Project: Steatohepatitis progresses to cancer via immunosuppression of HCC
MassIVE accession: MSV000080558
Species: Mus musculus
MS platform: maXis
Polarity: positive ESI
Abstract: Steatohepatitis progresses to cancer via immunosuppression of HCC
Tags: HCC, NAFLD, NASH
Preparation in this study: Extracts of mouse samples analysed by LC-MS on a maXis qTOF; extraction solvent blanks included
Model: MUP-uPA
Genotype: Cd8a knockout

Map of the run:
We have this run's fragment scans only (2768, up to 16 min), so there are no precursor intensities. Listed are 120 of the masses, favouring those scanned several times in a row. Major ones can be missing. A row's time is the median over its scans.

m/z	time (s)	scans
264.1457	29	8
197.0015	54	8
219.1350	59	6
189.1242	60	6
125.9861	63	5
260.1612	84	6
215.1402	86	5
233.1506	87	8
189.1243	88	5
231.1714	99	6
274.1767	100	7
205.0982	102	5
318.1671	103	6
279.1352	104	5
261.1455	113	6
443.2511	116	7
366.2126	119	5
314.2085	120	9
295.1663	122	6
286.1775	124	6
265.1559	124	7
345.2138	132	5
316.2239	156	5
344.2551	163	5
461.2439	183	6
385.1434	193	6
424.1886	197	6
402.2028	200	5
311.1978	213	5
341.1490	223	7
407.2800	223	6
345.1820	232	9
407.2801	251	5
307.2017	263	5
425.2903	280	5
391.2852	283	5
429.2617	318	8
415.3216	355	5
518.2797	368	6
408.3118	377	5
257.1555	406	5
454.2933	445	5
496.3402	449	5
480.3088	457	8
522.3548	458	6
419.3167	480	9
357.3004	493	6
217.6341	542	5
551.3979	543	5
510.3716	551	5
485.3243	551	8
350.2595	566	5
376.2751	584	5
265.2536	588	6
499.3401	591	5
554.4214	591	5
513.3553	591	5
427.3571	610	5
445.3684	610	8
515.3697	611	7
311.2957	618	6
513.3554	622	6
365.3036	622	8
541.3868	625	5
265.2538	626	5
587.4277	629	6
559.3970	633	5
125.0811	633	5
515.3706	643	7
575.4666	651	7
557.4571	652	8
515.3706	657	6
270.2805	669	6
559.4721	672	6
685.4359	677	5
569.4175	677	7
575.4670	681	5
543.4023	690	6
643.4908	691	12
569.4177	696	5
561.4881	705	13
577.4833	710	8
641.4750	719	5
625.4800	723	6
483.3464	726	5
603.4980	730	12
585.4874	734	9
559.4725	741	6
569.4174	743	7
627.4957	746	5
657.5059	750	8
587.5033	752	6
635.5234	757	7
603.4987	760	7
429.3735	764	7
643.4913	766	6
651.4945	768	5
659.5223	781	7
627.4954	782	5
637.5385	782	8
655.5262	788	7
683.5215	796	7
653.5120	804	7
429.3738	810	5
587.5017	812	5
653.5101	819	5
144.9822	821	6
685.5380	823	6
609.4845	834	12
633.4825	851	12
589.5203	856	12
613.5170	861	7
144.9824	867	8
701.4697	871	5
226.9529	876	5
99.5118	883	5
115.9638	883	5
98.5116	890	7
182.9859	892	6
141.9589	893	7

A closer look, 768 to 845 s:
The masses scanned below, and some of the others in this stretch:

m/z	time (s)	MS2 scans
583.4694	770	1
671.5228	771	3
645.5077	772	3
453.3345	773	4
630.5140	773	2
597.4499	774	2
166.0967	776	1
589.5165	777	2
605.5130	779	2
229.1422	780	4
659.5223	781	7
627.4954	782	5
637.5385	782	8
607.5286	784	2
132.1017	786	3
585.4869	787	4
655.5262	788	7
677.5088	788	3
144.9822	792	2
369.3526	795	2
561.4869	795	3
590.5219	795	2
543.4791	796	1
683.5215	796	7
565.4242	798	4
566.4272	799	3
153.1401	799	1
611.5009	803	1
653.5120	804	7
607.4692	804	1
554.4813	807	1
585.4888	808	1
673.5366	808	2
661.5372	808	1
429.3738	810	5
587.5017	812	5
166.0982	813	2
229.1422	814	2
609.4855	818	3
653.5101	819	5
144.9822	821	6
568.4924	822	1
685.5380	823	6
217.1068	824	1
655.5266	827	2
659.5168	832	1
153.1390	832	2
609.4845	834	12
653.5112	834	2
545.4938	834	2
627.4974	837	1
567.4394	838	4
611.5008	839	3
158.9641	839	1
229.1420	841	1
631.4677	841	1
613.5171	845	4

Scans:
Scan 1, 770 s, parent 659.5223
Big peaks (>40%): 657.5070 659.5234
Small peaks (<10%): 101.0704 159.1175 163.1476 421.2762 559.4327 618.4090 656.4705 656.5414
Ion formula probably C36H71N2O8+. Another ion of the same compound would help confirm this.

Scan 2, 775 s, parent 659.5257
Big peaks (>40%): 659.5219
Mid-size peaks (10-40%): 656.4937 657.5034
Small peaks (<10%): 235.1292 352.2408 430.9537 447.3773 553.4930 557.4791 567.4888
Ion formula probably C39H72NaO6+. Another ion of the same compound would help confirm this.

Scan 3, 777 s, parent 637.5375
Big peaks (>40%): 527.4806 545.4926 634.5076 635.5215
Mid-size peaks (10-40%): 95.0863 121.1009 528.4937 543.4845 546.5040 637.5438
Ion formula probably C39H73O6+. A better scan would help confirm this. Estimated probability 0.89.
Chance of each structure for C39H72O6 [M+H]+:
CCCCCCC(O)CC=CCCCCCCCC(=O)OCC(C)OC(=O)CCCCCCCC=CCC(O)CCCCCC: 0.07
CCCCCCC(O)CC=CCCCCCCCC(=O)OCCCOC(=O)CCCCCCCC=CCC(O)CCCCCC: 0.06
something else: 0.87

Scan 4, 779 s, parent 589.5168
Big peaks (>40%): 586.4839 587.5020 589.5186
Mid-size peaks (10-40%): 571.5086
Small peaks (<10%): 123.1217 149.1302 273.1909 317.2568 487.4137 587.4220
Ion formula probably C38H69O4+. A better scan would help confirm this.

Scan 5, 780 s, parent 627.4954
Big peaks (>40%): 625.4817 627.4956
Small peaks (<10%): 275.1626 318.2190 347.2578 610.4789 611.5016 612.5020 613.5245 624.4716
Ion formula probably C38H68NaO5+.

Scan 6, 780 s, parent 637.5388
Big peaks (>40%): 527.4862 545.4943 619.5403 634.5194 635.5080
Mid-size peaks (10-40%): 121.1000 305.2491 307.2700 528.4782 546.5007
Assigned ions: 545.4943 C36H65O3+, 527.4862 C36H63O2+, 305.2491 C20H33O2+. Ion formula probably C39H73O6+.

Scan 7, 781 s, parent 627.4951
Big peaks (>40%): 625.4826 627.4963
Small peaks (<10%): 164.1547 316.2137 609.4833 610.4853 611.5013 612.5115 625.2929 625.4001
Ion formula probably C40H67O5+. A better scan would help confirm this.

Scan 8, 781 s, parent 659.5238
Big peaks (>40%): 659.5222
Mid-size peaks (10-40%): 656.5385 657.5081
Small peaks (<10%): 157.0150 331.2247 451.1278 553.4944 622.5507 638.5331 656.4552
Ion formula probably C39H72NaO6+. Another ion of the same compound would help confirm this.

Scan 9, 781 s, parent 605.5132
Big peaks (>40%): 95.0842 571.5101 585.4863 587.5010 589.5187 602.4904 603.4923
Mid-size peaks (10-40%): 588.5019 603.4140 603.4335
Ion formula probably C38H69O5+. A better scan would help confirm this.

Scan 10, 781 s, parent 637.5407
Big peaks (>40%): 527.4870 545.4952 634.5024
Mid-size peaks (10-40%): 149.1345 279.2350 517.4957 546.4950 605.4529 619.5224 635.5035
Assigned ions: 545.4952 C36H65O3+, 527.4870 C36H63O2+. Likely the lipid MG 36:3;O2 (C39H72O6, [M+H]+). Estimated probability 0.75.

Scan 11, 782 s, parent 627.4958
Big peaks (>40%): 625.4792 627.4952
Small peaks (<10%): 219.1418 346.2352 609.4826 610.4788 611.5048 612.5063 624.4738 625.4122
Ion formula probably C40H67O5+. A better scan would help confirm this.

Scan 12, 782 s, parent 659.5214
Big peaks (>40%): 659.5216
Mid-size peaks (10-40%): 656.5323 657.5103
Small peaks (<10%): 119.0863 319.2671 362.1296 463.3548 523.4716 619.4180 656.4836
Appears at about the same time as scan 10, and the two masses fit one molecule, C39H72O6, as [M+H]+ there and [M+Na]+ here. So this ion is probably C39H72NaO6+.

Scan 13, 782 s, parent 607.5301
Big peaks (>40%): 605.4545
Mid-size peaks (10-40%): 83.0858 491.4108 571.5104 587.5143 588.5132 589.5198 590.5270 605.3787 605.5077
Fragment formulas: 589.5198 C38H69O4+, 571.5104 C38H67O3+, 491.4108 C31H55O4+, 83.0858 C6H11+. Ion formula probably C38H71O5+.

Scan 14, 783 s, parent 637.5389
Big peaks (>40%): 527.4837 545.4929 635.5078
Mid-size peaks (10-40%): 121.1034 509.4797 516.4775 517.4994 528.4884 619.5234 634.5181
Fragment formulas: 545.4929 C36H65O3+, 527.4837 C36H63O2+. Ion formula probably C39H73O6+. Estimated probability 0.60.
Chance of each structure for C39H72O6 [M+H]+:
CCCCCCC(O)CC=CCCCCCCCC(=O)OCCCOC(=O)CCCCCCCC=CCC(O)CCCCCC: 0.04
something else: 0.96

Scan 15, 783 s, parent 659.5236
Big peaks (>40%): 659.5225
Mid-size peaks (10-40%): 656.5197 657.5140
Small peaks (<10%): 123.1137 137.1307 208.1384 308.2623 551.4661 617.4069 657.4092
Appears at about the same time as scan 10, and the two masses fit one molecule, C39H72O6, as [M+H]+ there and [M+Na]+ here. So this ion is probably C39H72NaO6+.

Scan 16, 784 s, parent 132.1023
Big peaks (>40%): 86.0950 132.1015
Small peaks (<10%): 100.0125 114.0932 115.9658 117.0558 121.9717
Composition C6H14NO2+; not identified further. A better scan would help confirm this.

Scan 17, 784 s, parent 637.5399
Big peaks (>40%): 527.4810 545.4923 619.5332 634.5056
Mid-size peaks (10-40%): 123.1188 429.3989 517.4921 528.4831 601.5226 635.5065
Fragments: 545.4923 C36H65O3+, 527.4810 C36H63O2+. Composition C39H73O6+; not identified further. Some main peaks are unassigned, so the spectrum may be mixed.

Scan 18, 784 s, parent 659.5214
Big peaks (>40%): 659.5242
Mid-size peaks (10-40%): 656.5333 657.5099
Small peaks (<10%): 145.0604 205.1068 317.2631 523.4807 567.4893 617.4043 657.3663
Appears at about the same time as scan 10, and together they fit one molecule, C39H72O6, as [M+H]+ there and [M+Na]+ here. The ion is then C39H72NaO6+.

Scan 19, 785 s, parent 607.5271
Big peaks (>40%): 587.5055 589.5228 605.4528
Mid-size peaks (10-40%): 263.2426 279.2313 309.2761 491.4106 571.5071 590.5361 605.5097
Ion formula probably C38H71O5+. A better scan would help confirm this.

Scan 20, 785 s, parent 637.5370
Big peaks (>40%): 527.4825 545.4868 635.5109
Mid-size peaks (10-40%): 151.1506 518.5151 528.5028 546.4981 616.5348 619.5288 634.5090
Composition C39H73O6+; not identified further. A better scan would help confirm this.

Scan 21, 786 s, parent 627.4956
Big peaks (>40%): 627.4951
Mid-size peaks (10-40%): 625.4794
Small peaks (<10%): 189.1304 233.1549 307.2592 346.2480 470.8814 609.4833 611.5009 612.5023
Ion formula probably C40H67O5+. A better scan would help confirm this.

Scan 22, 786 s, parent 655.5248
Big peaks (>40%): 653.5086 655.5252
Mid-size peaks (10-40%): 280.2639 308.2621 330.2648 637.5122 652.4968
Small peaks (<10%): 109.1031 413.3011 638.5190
Assigned ions: 637.5122 C37H69N2O6+, 413.3011 C22H41N2O5+, 330.2648 C18H36NO4+, 280.2639 C18H34NO+. Likely formula C37H70N2O7 ([M+H]+, ion C37H71N2O7+).

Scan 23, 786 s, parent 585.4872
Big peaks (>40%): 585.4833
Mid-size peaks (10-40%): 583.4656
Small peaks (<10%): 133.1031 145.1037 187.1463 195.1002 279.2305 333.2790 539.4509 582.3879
Unassigned.

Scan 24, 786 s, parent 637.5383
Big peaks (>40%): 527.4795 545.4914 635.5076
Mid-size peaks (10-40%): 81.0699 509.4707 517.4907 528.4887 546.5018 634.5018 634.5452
Composition C39H73O6+; not identified further. A better scan would help confirm this. Estimated probability 0.91.

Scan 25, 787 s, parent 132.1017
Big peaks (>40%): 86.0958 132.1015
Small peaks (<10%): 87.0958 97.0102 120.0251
[M+H]+ of C6H13NO2; a weak lead is Leucine, CC(C)CC(N)C(=O)O or something close to it. Estimated probability 0.52. Likely class: Carboxylic acids and derivatives.

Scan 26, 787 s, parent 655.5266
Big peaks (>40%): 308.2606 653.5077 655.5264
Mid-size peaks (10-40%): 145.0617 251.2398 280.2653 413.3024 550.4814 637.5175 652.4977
Fragments: 637.5175 C37H69N2O6+, 413.3024 C22H41N2O5+, 308.2606 C19H34NO2+, 280.2653 C18H34NO+. Composition C37H71N2O7+; not identified further. Estimated probability 1.00. Likely class: Carboxylic acids and derivatives.

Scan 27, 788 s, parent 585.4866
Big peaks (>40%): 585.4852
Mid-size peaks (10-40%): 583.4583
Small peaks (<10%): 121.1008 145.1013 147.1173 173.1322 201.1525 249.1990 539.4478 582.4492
Ion formula probably C38H65O4+. A better scan would help confirm this.

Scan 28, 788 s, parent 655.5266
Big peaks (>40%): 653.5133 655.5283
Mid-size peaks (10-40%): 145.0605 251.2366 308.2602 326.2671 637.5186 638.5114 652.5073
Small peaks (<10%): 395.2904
Peaks explained: 637.5186 C37H69N2O6+, 395.2904 C22H39N2O4+, 326.2671 C19H36NO3+, 308.2602 C19H34NO2+, 251.2366 C17H31O+, 145.0605 C5H9N2O3+. Ion formula probably C37H71N2O7+.

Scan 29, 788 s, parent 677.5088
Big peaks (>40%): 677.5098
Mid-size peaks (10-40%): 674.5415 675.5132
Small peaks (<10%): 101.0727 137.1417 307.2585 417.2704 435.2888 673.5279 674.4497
Appears at about the same time as scan 22, and together they fit one molecule, C37H70N2O7, as [M+H]+ there and [M+Na]+ here. So this ion is probably C37H70N2NaO7+.

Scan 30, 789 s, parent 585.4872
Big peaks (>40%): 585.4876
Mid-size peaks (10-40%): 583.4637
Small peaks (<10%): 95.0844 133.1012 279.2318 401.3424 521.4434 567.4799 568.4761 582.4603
Ion formula probably C38H65O4+. A better scan would help confirm this.

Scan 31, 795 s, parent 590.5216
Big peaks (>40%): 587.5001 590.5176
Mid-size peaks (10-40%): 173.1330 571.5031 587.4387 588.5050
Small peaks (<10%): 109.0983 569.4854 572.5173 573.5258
Low-mass fragments fit 173.1330 C13H17+.

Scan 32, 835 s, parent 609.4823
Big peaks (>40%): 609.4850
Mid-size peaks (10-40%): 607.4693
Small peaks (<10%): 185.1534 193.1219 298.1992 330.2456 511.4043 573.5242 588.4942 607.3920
Ion formula probably C38H66NaO4+. Another ion of the same compound would help confirm this.

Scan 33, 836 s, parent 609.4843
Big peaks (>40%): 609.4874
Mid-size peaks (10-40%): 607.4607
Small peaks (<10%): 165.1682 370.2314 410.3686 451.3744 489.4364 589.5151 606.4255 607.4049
Ion formula probably C40H65O4+. A better scan would help confirm this.

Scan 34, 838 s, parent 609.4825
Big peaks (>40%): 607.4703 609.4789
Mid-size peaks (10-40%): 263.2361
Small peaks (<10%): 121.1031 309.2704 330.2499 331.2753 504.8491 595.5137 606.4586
Unassigned.

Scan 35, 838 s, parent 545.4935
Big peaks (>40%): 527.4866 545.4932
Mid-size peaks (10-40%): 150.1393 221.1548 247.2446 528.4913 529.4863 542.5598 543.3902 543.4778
Fragment formulas: 527.4866 C36H63O2+, 247.2446 C18H31+, 221.1548 C14H21O2+. Ion formula probably C36H65O3+.

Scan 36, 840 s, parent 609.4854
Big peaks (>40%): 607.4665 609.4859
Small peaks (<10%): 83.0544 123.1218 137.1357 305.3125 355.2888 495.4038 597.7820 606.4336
Ion formula probably C38H66NaO4+. Another ion of the same compound would help confirm this.

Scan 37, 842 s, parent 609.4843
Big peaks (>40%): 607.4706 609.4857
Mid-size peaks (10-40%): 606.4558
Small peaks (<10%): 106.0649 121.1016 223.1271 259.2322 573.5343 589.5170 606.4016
Ion formula probably C38H66NaO4+. Another ion of the same compound would help confirm this.

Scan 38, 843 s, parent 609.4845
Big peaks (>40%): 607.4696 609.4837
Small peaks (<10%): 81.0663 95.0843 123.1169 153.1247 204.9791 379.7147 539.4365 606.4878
Ion formula probably C38H66NaO4+. Another ion of the same compound would help confirm this.

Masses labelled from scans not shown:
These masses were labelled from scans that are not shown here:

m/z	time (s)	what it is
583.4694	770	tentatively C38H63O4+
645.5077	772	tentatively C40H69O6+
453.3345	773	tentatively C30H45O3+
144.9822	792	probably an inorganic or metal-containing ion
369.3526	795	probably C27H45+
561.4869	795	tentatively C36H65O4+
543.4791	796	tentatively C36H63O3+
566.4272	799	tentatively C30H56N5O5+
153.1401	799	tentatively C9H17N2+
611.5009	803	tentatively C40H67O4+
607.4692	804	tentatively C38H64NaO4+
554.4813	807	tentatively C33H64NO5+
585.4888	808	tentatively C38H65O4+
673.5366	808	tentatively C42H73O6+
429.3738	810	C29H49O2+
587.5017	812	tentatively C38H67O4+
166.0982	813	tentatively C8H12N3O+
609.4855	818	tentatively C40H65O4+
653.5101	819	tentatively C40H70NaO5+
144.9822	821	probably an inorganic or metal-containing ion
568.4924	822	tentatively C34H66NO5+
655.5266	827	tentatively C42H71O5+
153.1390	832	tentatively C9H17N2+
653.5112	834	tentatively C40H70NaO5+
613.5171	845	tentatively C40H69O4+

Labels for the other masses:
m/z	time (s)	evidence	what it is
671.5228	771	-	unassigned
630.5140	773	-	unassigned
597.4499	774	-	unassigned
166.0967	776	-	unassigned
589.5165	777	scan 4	tentatively C38H69O4+
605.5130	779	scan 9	tentatively C38H69O5+
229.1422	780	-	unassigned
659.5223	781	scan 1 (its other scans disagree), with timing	tentatively C36H71N2O8+, though it may just be [M+Na]+ of the molecule that gives 637.5385 (likely MG 36:3;O2)
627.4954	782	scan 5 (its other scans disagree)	tentatively C38H68NaO5+
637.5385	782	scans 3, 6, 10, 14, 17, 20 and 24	likely MG 36:3;O2, C39H72O6 [M+H]+
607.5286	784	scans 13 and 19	tentatively C38H71O5+
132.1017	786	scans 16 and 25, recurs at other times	tentatively Leucine or an isomer, C6H13NO2 [M+H]+ (perhaps background, or a peak's tail)
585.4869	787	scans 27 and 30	tentatively C38H65O4+
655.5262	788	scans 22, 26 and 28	probably C37H70N2O7 [M+H]+
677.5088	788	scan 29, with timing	probably [M+Na]+ of the molecule that gives 655.5262 (C37H70N2O7)
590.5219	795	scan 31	unassigned
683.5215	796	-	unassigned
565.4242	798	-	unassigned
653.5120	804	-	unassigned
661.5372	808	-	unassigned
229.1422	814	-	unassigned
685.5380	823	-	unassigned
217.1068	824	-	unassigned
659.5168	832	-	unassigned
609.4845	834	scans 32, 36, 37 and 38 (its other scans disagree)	tentatively C38H66NaO4+
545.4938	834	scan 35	tentatively C36H65O3+
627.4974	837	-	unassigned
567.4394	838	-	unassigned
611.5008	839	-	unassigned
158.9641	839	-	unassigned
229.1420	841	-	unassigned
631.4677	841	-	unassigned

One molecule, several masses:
- At 788 s, 2 masses probably come from one molecule, C37H70N2O7: 655.5262 [M+H]+ and 677.5088 [M+Na]+.